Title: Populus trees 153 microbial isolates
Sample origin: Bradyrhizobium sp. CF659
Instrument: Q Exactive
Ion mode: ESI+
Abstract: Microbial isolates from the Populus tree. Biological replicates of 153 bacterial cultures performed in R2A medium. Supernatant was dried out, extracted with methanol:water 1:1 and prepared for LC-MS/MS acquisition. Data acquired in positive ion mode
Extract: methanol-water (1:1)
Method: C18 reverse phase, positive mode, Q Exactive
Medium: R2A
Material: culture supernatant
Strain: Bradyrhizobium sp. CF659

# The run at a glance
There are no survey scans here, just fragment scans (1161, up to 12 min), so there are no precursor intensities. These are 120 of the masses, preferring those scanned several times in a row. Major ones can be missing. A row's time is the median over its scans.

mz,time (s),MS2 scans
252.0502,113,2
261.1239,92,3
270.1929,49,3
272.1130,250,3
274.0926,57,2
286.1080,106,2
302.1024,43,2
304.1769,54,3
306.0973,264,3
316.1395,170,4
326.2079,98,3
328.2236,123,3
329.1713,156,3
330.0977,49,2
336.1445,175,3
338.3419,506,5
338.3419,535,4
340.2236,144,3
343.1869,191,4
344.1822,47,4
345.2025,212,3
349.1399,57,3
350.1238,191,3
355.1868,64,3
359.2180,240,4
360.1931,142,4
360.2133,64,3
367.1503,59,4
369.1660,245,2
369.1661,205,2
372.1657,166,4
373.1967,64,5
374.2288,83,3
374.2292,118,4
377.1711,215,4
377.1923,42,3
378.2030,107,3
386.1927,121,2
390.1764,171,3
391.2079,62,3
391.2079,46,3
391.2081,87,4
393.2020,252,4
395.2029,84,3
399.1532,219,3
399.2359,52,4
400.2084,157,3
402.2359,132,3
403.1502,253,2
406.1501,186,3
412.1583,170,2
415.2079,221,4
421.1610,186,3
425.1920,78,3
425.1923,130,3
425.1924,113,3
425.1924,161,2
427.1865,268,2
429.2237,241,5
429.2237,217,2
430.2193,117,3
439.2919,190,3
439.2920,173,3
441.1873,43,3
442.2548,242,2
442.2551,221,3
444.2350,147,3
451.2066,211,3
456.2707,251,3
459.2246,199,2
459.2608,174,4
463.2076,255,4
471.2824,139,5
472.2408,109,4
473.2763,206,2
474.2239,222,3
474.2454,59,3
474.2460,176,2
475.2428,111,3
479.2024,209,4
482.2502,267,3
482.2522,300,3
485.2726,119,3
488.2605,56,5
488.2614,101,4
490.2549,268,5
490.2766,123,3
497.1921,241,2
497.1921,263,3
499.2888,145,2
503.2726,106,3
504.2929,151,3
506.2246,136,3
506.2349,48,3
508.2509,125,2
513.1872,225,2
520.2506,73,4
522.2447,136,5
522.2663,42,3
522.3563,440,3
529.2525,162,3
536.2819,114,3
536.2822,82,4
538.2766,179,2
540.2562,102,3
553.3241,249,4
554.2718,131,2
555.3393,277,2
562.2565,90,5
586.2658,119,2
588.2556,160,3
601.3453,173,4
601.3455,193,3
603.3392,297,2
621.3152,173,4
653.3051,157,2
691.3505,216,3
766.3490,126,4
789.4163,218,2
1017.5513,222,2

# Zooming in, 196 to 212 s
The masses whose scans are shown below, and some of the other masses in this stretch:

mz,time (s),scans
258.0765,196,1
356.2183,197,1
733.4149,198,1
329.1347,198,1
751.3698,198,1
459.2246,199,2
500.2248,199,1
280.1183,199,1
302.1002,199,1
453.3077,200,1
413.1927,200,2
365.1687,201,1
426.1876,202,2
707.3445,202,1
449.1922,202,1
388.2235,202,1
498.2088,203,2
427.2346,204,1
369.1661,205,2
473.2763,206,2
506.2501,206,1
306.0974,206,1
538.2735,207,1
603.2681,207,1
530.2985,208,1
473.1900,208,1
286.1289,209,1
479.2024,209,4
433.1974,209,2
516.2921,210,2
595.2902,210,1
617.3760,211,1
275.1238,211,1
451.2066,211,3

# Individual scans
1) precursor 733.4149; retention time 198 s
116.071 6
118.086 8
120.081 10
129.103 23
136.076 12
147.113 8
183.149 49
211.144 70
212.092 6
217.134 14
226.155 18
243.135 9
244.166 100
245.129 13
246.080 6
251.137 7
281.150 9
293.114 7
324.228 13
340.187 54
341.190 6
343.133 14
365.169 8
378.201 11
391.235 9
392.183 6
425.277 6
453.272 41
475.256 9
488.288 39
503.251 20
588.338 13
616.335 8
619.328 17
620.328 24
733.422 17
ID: C36H57N6O10+; most likely C36H56N6O10 as [M+H]+. No structure assigned. Estimated probability 0.90. Likely class: Polypeptides.
Peak formulas, by exact mass: 733.422 = precursor | 620.328 = C30H46N5O9+ | 619.328 = C35H45N3O7+• | 616.335 = C31H46N5O8+ | 588.338 = C30H46N5O7+ | 503.251 = C25H35N4O7+ | 392.183 = C19H26N3O6+ | 391.235 = C20H31N4O4+ | 343.133 = C23H19O3+ | 340.187 = C16H26N3O5+ | 324.228 = C17H30N3O3+ | 245.129 = C14H17N2O2+ | 244.166 = C11H22N3O3+ | 226.155 = C11H20N3O2+ | 217.134 = C13H17N2O+ | 212.092 = C10H14NO4+ | 211.144 = C11H19N2O2+ | 183.149 = C10H19N2O+ | 147.113 = C6H15N2O2+ | 136.076 = C8H10NO+ | 118.086 = C5H12NO2+ | 116.071 = C5H10NO2+

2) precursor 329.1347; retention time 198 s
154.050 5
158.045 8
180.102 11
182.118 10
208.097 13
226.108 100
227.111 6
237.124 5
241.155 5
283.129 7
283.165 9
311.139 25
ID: C14H21N2O7+; most likely C14H20N2O7 as [M+H]+. No structure assigned. Estimated probability 0.94. Likely class: Carboxylic acids and derivatives.
Peak formulas, by exact mass: 283.129 = C13H19N2O5+ | 241.155 = C12H21N2O3+ | 237.124 = C12H17N2O3+ | 226.108 = C11H16NO4+ | 208.097 = C11H14NO3+ | 182.118 = C10H16NO2+ | 180.102 = C10H14NO2+ | 158.045 = C6H8NO4+ | 154.050 = C7H8NO3+

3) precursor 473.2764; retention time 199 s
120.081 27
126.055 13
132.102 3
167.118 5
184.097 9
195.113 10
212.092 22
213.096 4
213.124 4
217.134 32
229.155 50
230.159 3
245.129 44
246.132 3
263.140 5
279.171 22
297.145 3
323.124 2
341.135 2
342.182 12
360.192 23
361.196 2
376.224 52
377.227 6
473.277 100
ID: C25H37N4O5+; most likely C25H36N4O5 as [M+H]+. No structure assigned. Estimated probability 0.97. Likely class: Polypeptides.
Peak formulas, by exact mass: 473.277 = precursor | 376.224 = C20H30N3O4+ | 360.192 = C19H26N3O4+ | 342.182 = C19H24N3O3+ | 297.145 = C14H21N2O5+ | 279.171 = C15H23N2O3+ | 263.140 = C14H19N2O3+ | 245.129 = C14H17N2O2+ | 229.155 = C11H21N2O3+ | 217.134 = C13H17N2O+ | 213.124 = C10H17N2O3+ | 212.092 = C10H14NO4+ | 195.113 = C10H15N2O2+ | 184.097 = C9H14NO3+ | 167.118 = C9H15N2O+ | 132.102 = C6H14NO2+ | 126.055 = C6H8NO2+

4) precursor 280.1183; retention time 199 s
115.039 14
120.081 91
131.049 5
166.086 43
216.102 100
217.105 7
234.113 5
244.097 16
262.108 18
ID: C14H18NO5+; most likely C14H17NO5 as [M+H]+. No structure assigned. Estimated probability 1.00. Likely class: Carboxylic acids and derivatives.
Peak formulas, by exact mass: 262.108 = C14H16NO4+ | 244.097 = C14H14NO3+ | 234.113 = C13H16NO3+ | 216.102 = C13H14NO2+ | 166.086 = C9H12NO2+ | 131.049 = C9H7O+ | 115.039 = C5H7O3+
Chance of each structure for C14H17NO5 [M+H]+: 5-[[(1S)-1-carboxy-2-phenylethyl]amino]-5-oxopentanoic acid, O=C(O)CCCC(=O)NC(Cc1ccccc1)C(=O)O, p=14% | CC(CC(=O)NC(Cc1ccccc1)C(=O)O)C(=O)O (in silico), p=4% | CC(CC(=O)O)C(=O)NC(Cc1ccccc1)C(=O)O (in silico), p=4% | none of these, p=78%

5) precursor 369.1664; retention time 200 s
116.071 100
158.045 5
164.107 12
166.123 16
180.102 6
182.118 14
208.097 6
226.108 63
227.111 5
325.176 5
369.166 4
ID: C17H25N2O7+; most likely C17H24N2O7 as [M+H]+. No structure assigned. Estimated probability 0.97. Likely class: Carboxylic acids and derivatives.
Peak formulas, by exact mass: 369.166 = precursor | 325.176 = C16H25N2O5+ | 226.108 = C11H16NO4+ | 208.097 = C11H14NO3+ | 182.118 = C10H16NO2+ | 180.102 = C10H14NO2+ | 166.123 = C10H16NO+ | 164.107 = C10H14NO+ | 158.045 = C6H8NO4+ | 116.071 = C5H10NO2+

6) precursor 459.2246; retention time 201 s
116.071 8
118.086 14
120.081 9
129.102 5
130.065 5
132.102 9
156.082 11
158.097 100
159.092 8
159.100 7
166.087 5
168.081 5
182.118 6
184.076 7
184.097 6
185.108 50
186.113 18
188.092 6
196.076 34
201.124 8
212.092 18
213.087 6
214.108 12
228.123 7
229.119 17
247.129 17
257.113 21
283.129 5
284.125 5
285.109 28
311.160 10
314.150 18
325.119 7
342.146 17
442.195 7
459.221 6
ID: C23H31N4O6+; most likely C23H30N4O6 as [M+H]+. No structure assigned. Estimated probability 0.95. Likely class: Carboxylic acids and derivatives.
Peak formulas, by exact mass: 459.221 = precursor | 342.146 = C18H20N3O4+ | 325.119 = C18H17N2O4+ | 314.150 = C17H20N3O3+ | 311.160 = C15H23N2O5+ | 285.109 = C12H17N2O6+ | 284.125 = C12H18N3O5+ | 283.129 = C13H19N2O5+ | 257.113 = C11H17N2O5+ | 247.129 = C10H19N2O5+ | 229.119 = C10H17N2O4+ | 228.123 = C11H18NO4+ | 214.108 = C10H16NO4+ | 213.087 = C9H13N2O4+ | 212.092 = C10H14NO4+ | 201.124 = C9H17N2O3+ | 196.076 = C13H10NO+ | 188.092 = C8H14NO4+ | 185.108 = C12H13N2+ | 184.097 = C9H14NO3+ | 184.076 = C12H10NO+ | 182.118 = C10H16NO2+ | 168.081 = C12H10N+ | 166.087 = C9H12NO2+ | 159.092 = C10H11N2+ | 158.097 = C11H12N+ | 156.082 = C11H10N+ | 132.102 = C6H14NO2+ | 130.065 = C9H8N+ | 118.086 = C5H12NO2+ | 116.071 = C5H10NO2+

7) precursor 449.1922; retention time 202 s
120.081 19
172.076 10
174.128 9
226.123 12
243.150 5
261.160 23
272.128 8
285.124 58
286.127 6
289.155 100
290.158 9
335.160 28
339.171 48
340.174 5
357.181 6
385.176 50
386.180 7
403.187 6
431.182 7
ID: C22H29N2O8+; most likely C22H28N2O8 as [M+H]+. No structure assigned. Estimated probability 0.97.
Peak formulas, by exact mass: 431.182 = C22H27N2O7+ | 403.187 = C21H27N2O6+ | 385.176 = C21H25N2O5+ | 357.181 = C20H25N2O4+ | 339.171 = C20H23N2O3+ | 335.160 = C17H23N2O5+ | 289.155 = C16H21N2O3+ | 285.124 = C16H17N2O3+ | 272.128 = C16H18NO3+ | 261.160 = C15H21N2O2+ | 243.150 = C15H19N2O+ | 226.123 = C15H16NO+ | 174.128 = C12H16N+ | 172.076 = C11H10NO+

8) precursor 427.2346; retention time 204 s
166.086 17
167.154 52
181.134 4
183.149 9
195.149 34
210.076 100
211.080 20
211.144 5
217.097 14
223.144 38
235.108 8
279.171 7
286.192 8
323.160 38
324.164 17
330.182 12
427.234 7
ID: C23H31N4O4+; most likely C23H30N4O4 as [M+H]+. No structure assigned. This scan alone may not settle the call. Estimated probability 0.86.
Peak formulas, by exact mass: 427.234 = precursor | 330.182 = C18H24N3O3+ | 286.192 = C17H24N3O+ | 279.171 = C15H23N2O3+ | 235.108 = C12H15N2O3+ | 223.144 = C12H19N2O2+ | 217.097 = C12H13N2O2+ | 211.144 = C11H19N2O2+ | 210.076 = C10H12NO4+ | 195.149 = C11H19N2O+ | 183.149 = C10H19N2O+ | 181.134 = C10H17N2O+ | 167.154 = C10H19N2+ | 166.086 = C9H12NO2+

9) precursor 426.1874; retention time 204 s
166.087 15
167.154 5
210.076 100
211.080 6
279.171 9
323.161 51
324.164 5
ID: Ranked ion formulas (unconfirmed): C19H28N3O8+ 0.70. The first would be C19H27N3O8 as [M+H]+. If C19H28N3O8+: assigned ions: 323.161 C16H23N2O5+, 279.171 C15H23N2O3+, 210.076 C10H12NO4+, 167.154 C10H19N2+, 166.087 C9H12NO2+. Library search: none.

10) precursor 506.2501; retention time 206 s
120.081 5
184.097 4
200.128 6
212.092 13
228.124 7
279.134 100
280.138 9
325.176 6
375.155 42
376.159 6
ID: C25H36N3O8+; most likely C25H35N3O8 as [M+H]+. No structure assigned. Estimated probability 0.96. Likely class: Carboxylic acids and derivatives.
Peak formulas, by exact mass: 375.155 = C19H23N2O6+ | 325.176 = C16H25N2O5+ | 279.134 = C14H19N2O4+ | 228.124 = C11H18NO4+ | 212.092 = C10H14NO4+ | 200.128 = C10H18NO3+ | 184.097 = C9H14NO3+

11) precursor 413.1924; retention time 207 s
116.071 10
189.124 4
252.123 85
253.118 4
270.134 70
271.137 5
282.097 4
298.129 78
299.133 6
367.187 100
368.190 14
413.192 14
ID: C19H29N2O8+; most likely C19H28N2O8 as [M+H]+. No structure assigned. Estimated probability 0.90. Likely class: Carboxylic acids and derivatives.
Peak formulas, by exact mass: 413.192 = precursor | 367.187 = C18H27N2O6+ | 298.129 = C14H20NO6+ | 282.097 = C13H16NO6+ | 270.134 = C13H20NO5+ | 253.118 = C12H17N2O4+ | 252.123 = C13H18NO4+ | 189.124 = C8H17N2O3+ | 116.071 = C5H10NO2+

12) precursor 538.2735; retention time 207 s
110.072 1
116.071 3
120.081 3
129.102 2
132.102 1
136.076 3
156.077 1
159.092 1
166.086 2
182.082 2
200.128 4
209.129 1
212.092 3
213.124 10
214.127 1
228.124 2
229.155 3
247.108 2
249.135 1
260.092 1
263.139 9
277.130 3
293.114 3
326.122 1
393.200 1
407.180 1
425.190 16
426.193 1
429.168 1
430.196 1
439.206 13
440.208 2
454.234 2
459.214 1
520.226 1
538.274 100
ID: Ion formula probably C26H40N3O9+. This scan alone may not settle the call. Estimated probability 0.61.
Peak formulas, by exact mass: 538.274 = precursor | 459.214 = C24H31N2O7+ | 454.234 = C25H32N3O5+ | 425.190 = C20H29N2O8+ | 407.180 = C20H27N2O7+ | 293.114 = C14H17N2O5+ | 277.130 = C15H19NO4+• | 263.139 = C14H19N2O3+ | 260.092 = C14H14NO4+ | 247.108 = C13H15N2O3+ | 229.155 = C11H21N2O3+ | 228.124 = C11H18NO4+ | 213.124 = C10H17N2O3+ | 212.092 = C10H14NO4+ | 209.129 = C11H17N2O2+ | 200.128 = C10H18NO3+ | 182.082 = C9H12NO3+ | 166.086 = C9H12NO2+ | 159.092 = C10H11N2+ | 156.077 = C6H10N3O2+ | 136.076 = C8H10NO+ | 132.102 = C6H14NO2+ | 116.071 = C5H10NO2+ | 110.072 = C5H8N3+

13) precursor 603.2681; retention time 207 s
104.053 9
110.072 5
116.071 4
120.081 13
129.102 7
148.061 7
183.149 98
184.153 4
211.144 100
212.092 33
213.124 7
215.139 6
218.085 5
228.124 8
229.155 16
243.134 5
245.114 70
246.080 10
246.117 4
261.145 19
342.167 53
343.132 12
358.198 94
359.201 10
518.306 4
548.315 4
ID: Ranked ion formulas (unconfirmed): C32H40N2NaO8+ 0.17. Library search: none.

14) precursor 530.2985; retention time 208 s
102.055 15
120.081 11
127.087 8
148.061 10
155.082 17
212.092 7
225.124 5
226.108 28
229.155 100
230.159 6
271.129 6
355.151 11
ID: [M+H]+ of C27H39N5O6; a weak lead is CCC(C)C(NC(=O)C1CCCN1C(=O)C(Cc1ccccc1)NC(=O)C1CCCN1C(=O)CN)C(=O)O or something close to it. Estimated probability 0.51.
Peak formulas, by exact mass: 271.129 = C12H19N2O5+ | 229.155 = C11H21N2O3+ | 226.108 = C11H16NO4+ | 225.124 = C11H17N2O3+ | 212.092 = C10H14NO4+ | 155.082 = C7H11N2O2+ | 148.061 = C5H10NO4+ | 127.087 = C6H11N2O+ | 102.055 = C4H8NO2+

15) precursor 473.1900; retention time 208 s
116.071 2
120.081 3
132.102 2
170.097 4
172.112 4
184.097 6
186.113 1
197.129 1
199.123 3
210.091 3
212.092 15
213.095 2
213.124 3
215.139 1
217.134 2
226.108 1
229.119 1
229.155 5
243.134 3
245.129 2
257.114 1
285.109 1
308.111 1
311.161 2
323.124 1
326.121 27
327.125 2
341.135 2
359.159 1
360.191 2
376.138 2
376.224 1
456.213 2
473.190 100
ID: C22H30N2NaO8+; most likely C22H30N2O8 as [M+Na]+. No structure assigned. This ion alone may not settle the call. Estimated probability 0.77.
Peak formulas, by exact mass: 473.190 = precursor | 359.159 = C17H24N2NaO5+ | 326.121 = C13H21NNaO7+ | 323.124 = C15H19N2O6+ | 308.111 = C13H19NNaO6+ | 285.109 = C12H17N2O6+ | 257.114 = C11H17N2O5+ | 245.129 = C14H17N2O2+ | 243.134 = C11H19N2O4+ | 229.155 = C11H21N2O3+ | 229.119 = C10H17N2O4+ | 226.108 = C11H16NO4+ | 217.134 = C13H17N2O+ | 215.139 = C10H19N2O3+ | 213.124 = C10H17N2O3+ | 212.092 = C10H14NO4+ | 210.091 = C14H12NO+ | 199.123 = C13H15N2+ | 197.129 = C10H17N2O2+ | 186.113 = C9H16NO3+ | 184.097 = C9H14NO3+ | 172.112 = C12H14N+ | 170.097 = C12H12N+ | 132.102 = C6H14NO2+ | 116.071 = C5H10NO2+

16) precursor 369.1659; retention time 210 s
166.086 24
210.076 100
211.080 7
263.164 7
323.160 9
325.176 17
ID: C17H25N2O7+; most likely C17H24N2O7 as [M+H]+. No structure assigned. Estimated probability 0.89. Likely class: Carboxylic acids and derivatives.
Peak formulas, by exact mass: 325.176 = C16H25N2O5+ | 323.160 = C16H23N2O5+ | 263.164 = C16H23O3+ | 210.076 = C10H12NO4+ | 166.086 = C9H12NO2+

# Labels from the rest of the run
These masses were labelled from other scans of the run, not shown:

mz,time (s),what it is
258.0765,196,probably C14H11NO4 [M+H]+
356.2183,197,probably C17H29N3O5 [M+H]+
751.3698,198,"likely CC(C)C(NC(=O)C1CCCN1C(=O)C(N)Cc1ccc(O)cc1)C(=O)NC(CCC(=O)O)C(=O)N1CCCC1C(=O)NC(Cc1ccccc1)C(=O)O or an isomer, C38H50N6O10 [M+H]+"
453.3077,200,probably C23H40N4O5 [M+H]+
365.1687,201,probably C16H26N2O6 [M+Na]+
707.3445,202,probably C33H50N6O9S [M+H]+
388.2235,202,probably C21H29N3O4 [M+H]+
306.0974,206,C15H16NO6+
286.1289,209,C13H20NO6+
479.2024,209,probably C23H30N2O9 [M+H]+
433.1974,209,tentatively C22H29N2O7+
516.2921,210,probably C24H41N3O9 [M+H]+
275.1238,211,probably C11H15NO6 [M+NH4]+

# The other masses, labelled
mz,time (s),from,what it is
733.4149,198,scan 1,probably C36H56N6O10 [M+H]+
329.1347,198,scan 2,probably C14H20N2O7 [M+H]+
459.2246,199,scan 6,probably C23H30N4O6 [M+H]+
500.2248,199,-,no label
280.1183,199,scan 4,probably C14H17NO5 [M+H]+
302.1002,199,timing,probably [M+Na]+ of the molecule that gives 280.1183 (C14H17NO5)
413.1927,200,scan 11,probably C19H28N2O8 [M+H]+
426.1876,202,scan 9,no label
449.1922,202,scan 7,probably C22H28N2O8 [M+H]+
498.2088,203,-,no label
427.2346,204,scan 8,probably C23H30N4O4 [M+H]+
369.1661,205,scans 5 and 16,probably C17H24N2O7 [M+H]+
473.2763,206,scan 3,probably C25H36N4O5 [M+H]+
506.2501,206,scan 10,probably C25H35N3O8 [M+H]+
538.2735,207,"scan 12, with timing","tentatively C26H40N3O9+, though it may just be [M+Na]+ of the molecule that gives 516.2921 (C24H41N3O9)"
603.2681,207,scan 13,no label
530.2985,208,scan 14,"tentatively CCC(C)C(NC(=O)C1CCCN1C(=O)C(Cc1ccccc1)NC(=O)C1CCCN1C(=O)CN)C(=O)O or an isomer, C27H39N5O6 [M+H]+"
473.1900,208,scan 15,probably C22H30N2O8 [M+Na]+
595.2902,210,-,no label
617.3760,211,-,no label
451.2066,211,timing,probably [M+H]+ of the molecule that gives 473.1900 (C22H30N2O8)

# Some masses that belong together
- At 199 s, 2 masses probably come from one molecule, C14H17NO5: 280.1183 [M+H]+ and 302.1002 [M+Na]+.
- At 208 s, 2 masses probably come from one molecule, C22H30N2O8: 473.1900 [M+Na]+ and 451.2066 [M+H]+.